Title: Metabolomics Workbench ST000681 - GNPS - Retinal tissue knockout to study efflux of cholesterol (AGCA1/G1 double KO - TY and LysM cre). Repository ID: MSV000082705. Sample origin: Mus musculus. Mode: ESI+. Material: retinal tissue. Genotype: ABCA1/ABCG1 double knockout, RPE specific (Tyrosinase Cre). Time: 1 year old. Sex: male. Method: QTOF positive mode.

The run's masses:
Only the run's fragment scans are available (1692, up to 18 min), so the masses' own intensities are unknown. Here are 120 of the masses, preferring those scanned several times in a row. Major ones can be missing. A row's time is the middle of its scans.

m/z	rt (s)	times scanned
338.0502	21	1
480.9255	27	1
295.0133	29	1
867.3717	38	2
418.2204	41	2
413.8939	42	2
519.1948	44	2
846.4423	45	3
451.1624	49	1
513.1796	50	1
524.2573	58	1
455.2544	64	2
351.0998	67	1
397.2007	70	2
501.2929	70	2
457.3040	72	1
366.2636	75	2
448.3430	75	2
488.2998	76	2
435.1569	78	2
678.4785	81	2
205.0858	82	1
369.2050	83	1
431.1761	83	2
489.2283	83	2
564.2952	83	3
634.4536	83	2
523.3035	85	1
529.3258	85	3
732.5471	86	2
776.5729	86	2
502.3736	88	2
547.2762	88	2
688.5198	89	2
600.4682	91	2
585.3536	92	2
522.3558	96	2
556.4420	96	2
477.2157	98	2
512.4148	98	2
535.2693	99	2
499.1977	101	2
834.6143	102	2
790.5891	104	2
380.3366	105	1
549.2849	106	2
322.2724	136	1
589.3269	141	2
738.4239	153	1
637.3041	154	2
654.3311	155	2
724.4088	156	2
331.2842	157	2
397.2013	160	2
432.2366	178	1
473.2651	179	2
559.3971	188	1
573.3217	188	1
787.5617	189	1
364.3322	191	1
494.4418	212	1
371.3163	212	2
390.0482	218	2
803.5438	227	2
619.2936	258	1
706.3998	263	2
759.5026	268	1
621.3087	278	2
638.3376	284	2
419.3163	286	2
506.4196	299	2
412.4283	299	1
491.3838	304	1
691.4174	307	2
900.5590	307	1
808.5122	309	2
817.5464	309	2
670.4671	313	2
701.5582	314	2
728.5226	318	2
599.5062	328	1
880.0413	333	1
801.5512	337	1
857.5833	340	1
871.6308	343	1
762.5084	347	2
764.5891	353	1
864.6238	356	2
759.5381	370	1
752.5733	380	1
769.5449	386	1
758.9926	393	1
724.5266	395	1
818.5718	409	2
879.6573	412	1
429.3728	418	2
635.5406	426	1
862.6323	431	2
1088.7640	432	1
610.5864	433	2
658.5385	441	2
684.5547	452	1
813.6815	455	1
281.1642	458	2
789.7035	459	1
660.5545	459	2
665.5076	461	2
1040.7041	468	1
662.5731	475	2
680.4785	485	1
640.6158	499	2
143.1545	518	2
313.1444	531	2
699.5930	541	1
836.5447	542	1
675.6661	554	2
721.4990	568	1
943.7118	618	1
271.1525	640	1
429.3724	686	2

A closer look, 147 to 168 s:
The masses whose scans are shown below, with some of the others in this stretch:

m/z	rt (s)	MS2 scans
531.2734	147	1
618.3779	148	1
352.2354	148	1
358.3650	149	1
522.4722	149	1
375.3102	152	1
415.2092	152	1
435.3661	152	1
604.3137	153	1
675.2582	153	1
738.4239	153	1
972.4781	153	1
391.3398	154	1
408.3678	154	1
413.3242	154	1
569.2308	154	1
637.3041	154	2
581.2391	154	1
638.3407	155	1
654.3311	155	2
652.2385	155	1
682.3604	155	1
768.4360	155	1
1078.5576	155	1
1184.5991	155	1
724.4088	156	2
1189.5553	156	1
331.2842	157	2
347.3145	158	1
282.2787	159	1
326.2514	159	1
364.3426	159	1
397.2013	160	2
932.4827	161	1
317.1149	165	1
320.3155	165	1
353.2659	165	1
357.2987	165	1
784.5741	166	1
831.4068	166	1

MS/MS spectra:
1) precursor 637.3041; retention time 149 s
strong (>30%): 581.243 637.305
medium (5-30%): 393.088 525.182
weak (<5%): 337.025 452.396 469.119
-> Best ion formula, uncertain: C33H51O8P2+. This ion alone may not settle the call. Confidence 0.76.
Annotated peaks:
  637.305 C33H51O8P2+ (precursor)
  581.243 C29H43O8P2+
  525.182 C25H35O8P2+
  469.119 C21H27O8P2+
  393.088 C15H23O8P2+

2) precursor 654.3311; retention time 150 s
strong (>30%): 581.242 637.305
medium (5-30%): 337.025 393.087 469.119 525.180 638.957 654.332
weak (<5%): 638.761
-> [M+NH4]+ of C33H50O8P2; best candidate, uncertain: CC(C)(C)c1ccc(OP2(=O)OCC3(CO2)COP(=O)(Oc2ccc(C(C)(C)C)cc2C(C)(C)C)OC3)c(C(C)(C)C)c1. Confidence 0.63.
Candidates for C33H50O8P2 [M+NH4]+, with the chance of each:
  0.63 CC(C)(C)c1ccc(OP2(=O)OCC3(CO2)COP(=O)(Oc2ccc(C(C)(C)C)cc2C(C)(C)C)OC3)c(C(C)(C)C)c1
  0.37 not listed
Annotated peaks:
  654.332 C33H54NO8P2+ (precursor)
  637.305 C33H51O8P2+
  581.242 C29H43O8P2+
  525.180 C25H35O8P2+
  469.119 C21H27O8P2+
  393.087 C15H23O8P2+

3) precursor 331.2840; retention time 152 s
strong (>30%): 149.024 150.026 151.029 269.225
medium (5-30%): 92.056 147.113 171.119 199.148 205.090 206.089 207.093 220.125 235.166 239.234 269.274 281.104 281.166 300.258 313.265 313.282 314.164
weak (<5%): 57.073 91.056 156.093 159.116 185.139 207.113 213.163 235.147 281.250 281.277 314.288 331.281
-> Composition C19H39O4+; not identified further. A better scan would help confirm this. Some main peaks are unassigned, so the spectrum may be mixed.

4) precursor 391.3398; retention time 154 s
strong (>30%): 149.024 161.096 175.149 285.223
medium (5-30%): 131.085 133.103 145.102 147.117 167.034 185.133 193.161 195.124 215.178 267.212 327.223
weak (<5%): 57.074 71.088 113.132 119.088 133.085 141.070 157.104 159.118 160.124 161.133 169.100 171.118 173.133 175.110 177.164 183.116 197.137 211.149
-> Best ion formula, uncertain: C22H47O5+. This ion alone may not settle the call.

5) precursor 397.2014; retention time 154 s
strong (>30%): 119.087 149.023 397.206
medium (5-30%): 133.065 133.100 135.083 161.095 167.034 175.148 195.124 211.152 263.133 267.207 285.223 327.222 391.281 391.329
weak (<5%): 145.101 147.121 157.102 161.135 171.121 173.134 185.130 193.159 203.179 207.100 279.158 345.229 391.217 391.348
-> Likely formula C24H28O5 ([M+H]+, ion C24H29O5+). A better scan would help confirm this. Confidence 0.75.
Candidates for C24H30O6 [M+H-H2O]+, with the chance of each:
  0.15 Dimethyldibenzylidene sorbitol, Cc1ccc(C2OC3COC(c4ccc(C)c(C)c4)OC3C(C(O)CO)O2)cc1C
  0.03 Cc1ccc(C)c(C2OC3COC(c4cc(C)ccc4C)OC3C(C(O)CO)O2)c1
  0.82 not listed
Annotated peaks:
  397.206 C24H29O5+ (precursor)
  203.179 C15H23+
  195.124 C8H19O5+
  193.159 C13H21O+
  175.148 C13H19+
  167.034 C8H7O4+
  161.095 C11H13O+
  149.023 C8H5O3+
  145.101 C11H13+
  133.100 C10H13+
  133.065 C9H9O+
  119.087 C9H11+

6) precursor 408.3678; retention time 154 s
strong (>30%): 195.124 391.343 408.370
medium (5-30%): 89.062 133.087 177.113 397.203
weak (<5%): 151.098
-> [M+NH4]+ of C22H46O5; a weak lead is 2-[2-[2-(2-tetradecoxyethoxy)ethoxy]ethoxy]ethanol, CCCCCCCCCCCCCCOCCOCCOCCOCCO or something close to it. Confidence 0.51.
Annotated peaks:
  408.370 C22H50NO5+ (precursor)
  391.343 C22H47O5+
  195.124 C8H19O5+

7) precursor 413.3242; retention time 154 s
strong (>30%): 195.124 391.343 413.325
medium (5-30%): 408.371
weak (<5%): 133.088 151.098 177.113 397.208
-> Comes out with scan 6, and the two masses fit one molecule, C22H46O5, as [M+NH4]+ there and [M+Na]+ here. That would make the ion C22H46NaO5+.

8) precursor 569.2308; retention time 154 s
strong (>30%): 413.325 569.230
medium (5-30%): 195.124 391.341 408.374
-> Best ion formula, uncertain: C33H38KO6+. This ion alone may not settle the call. Some main peaks are unassigned, so the spectrum may be mixed.

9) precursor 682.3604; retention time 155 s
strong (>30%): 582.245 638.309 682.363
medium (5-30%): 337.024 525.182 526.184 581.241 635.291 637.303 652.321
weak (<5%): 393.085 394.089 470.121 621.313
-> Formula candidates: C38H52NO10+ 0.12.

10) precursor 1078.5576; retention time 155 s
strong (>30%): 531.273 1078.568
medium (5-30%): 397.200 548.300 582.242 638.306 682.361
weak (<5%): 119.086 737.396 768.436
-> Best ion formula, uncertain: C66H80NO12+. This ion alone may not settle the call. Some main peaks are unassigned, so the spectrum may be mixed.

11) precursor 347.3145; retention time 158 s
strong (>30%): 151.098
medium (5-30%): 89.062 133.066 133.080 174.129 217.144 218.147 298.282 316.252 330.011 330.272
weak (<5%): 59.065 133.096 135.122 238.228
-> [M+H]+ of C20H42O4; a weak lead is 2-[2-(2-tetradecoxyethoxy)ethoxy]ethanol, CCCCCCCCCCCCCCOCCOCCOCCO or something close to it. Confidence 0.55.
Annotated peaks:
  151.098 C6H15O4+

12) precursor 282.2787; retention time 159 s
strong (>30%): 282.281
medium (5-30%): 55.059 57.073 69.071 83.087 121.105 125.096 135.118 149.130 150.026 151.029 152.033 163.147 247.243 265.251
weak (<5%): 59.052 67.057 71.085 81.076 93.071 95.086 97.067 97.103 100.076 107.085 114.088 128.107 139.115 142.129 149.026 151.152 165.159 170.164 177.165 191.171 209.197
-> Likely formula C18H35NO ([M+H]+, ion C18H36NO+).

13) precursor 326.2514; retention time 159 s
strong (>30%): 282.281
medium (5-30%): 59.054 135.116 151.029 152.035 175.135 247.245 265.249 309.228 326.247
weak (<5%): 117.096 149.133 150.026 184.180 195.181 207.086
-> Formula candidates: C19H36NOS+ 0.14.

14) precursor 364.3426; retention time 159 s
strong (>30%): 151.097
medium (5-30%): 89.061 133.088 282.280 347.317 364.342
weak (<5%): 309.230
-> Elutes with scan 11, and the two masses fit one molecule, C20H42O4, as [M+H]+ there and [M+NH4]+ here. [M+NH4]+ of C20H42O4; a weak lead is 2-[2-(2-tetradecoxyethoxy)ethoxy]ethanol, CCCCCCCCCCCCCCOCCOCCOCCO or something close to it. Confidence 0.57.
Annotated peaks:
  364.342 C20H46NO4+ (precursor)
  347.317 C20H43O4+
  282.280 C18H36NO+
  151.097 C6H15O4+

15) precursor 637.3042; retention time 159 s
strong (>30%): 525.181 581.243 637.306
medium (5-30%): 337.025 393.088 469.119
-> Appears at about the same time as scan 2, and together they fit one molecule, C33H50O8P2, as [M+NH4]+ there and [M+H]+ here. The ion is then C33H51O8P2+.
Annotated peaks:
  637.306 C33H51O8P2+ (precursor)
  581.243 C29H43O8P2+
  525.181 C25H35O8P2+
  469.119 C21H27O8P2+
  393.088 C15H23O8P2+

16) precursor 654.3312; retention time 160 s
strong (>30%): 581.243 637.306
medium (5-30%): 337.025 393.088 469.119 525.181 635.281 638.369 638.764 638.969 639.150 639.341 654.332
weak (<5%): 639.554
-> [M+NH4]+ of C33H50O8P2; best candidate, uncertain: CC(C)(C)c1ccc(OP2(=O)OCC3(CO2)COP(=O)(Oc2ccc(C(C)(C)C)cc2C(C)(C)C)OC3)c(C(C)(C)C)c1. Confidence 0.62.
Candidates for C33H50O8P2 [M+NH4]+, with the chance of each:
  0.62 CC(C)(C)c1ccc(OP2(=O)OCC3(CO2)COP(=O)(Oc2ccc(C(C)(C)C)cc2C(C)(C)C)OC3)c(C(C)(C)C)c1
  0.38 not listed
Annotated peaks:
  654.332 C33H54NO8P2+ (precursor)
  637.306 C33H51O8P2+
  581.243 C29H43O8P2+
  525.181 C25H35O8P2+
  469.119 C21H27O8P2+
  393.088 C15H23O8P2+

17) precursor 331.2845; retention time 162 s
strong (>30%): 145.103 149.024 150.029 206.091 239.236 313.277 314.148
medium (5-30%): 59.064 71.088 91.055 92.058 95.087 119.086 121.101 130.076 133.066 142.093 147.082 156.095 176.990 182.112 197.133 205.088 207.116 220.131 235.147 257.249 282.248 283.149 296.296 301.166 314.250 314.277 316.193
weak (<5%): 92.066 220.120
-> A weak lead: MG 16:0, C19H38O4, [M+H]+.

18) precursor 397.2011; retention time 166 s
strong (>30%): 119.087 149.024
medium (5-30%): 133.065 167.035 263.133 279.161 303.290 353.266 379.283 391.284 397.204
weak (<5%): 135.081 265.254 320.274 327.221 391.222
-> Likely formula C24H28O5 ([M+H]+, ion C24H29O5+). A better scan would help confirm this. Confidence 0.82.
Candidates for C24H30O6 [M+H-H2O]+, with the chance of each:
  0.17 Dimethyldibenzylidene sorbitol, Cc1ccc(C2OC3COC(c4ccc(C)c(C)c4)OC3C(C(O)CO)O2)cc1C
  0.04 Cc1ccc(C)c(C2OC3COC(c4cc(C)ccc4C)OC3C(C(O)CO)O2)c1
  0.79 not listed
Annotated peaks:
  397.204 C24H29O5+ (precursor)
  279.161 C16H23O4+
  167.035 C8H7O4+
  149.024 C8H5O3+
  135.081 C9H11O+
  133.065 C9H9O+
  119.087 C9H11+

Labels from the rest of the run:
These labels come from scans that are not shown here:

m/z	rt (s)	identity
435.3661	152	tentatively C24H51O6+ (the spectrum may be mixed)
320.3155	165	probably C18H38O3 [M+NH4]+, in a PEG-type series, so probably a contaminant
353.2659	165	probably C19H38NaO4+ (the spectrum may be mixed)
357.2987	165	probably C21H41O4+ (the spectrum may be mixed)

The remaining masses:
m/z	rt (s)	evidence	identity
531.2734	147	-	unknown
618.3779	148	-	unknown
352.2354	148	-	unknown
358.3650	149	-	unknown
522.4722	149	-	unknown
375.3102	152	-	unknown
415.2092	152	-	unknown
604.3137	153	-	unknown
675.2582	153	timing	probably [M+K]+ of the molecule that gives 654.3311 (C33H50O8P2), usually a lab contaminant
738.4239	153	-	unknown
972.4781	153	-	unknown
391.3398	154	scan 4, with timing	probably [M+H]+ of the molecule that gives 408.3678 (C22H46O5), usually a lab contaminant
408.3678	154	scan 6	tentatively 2-[2-[2-(2-tetradecoxyethoxy)ethoxy]ethoxy]ethanol or an isomer, C22H46O5 [M+NH4]+, usually a lab contaminant
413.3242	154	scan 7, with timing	probably [M+Na]+ of the molecule that gives 408.3678 (C22H46O5), usually a lab contaminant
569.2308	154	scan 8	tentatively C33H38KO6+ (the spectrum may be mixed)
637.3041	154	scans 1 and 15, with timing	probably [M+H]+ of the molecule that gives 654.3311 (C33H50O8P2), usually a lab contaminant
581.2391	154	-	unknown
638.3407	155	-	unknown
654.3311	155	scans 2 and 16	tentatively CC(C)(C)c1ccc(OP2(=O)OCC3(CO2)COP(=O)(Oc2ccc(C(C)(C)C)cc2C(C)(C)C)OC3)c(C(C)(C)C)c1, C33H50O8P2 [M+NH4]+, usually a lab contaminant
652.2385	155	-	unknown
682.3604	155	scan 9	unknown
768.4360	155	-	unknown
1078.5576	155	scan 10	tentatively C66H80NO12+ (the spectrum may be mixed)
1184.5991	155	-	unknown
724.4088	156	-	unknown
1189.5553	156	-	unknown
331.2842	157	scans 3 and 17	tentatively MG 16:0, C19H38O4 [M+H]+
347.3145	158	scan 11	tentatively 2-[2-(2-tetradecoxyethoxy)ethoxy]ethanol or an isomer, C20H42O4 [M+H]+, usually a lab contaminant
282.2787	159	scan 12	probably C18H35NO [M+H]+
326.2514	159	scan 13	unknown
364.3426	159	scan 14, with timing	probably [M+NH4]+ of the molecule that gives 347.3145 (tentatively 2-[2-(2-tetradecoxyethoxy)ethoxy]ethanol or an isomer), usually a lab contaminant
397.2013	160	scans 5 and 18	probably C24H28O5 [M+H]+
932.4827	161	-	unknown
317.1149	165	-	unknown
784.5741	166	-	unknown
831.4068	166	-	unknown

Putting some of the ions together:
- At 154 s, 3 masses probably come from one molecule, tentatively 2-[2-[2-(2-tetradecoxyethoxy)ethoxy]ethoxy]ethanol or an isomer (C22H46O5), usually a lab contaminant: 408.3678 [M+NH4]+, 391.3398 [M+H]+ and 413.3242 [M+Na]+.
- At 155 s, 3 masses probably come from one molecule, tentatively CC(C)(C)c1ccc(OP2(=O)OCC3(CO2)COP(=O)(Oc2ccc(C(C)(C)C)cc2C(C)(C)C)OC3)c(C(C)(C)C)c1 (C33H50O8P2), usually a lab contaminant: 654.3311 [M+NH4]+, 637.3041 [M+H]+ and 675.2582 [M+K]+.
- At 158 s, 2 masses probably come from one molecule, tentatively 2-[2-(2-tetradecoxyethoxy)ethoxy]ethanol or an isomer (C20H42O4), usually a lab contaminant: 347.3145 [M+H]+ and 364.3426 [M+NH4]+.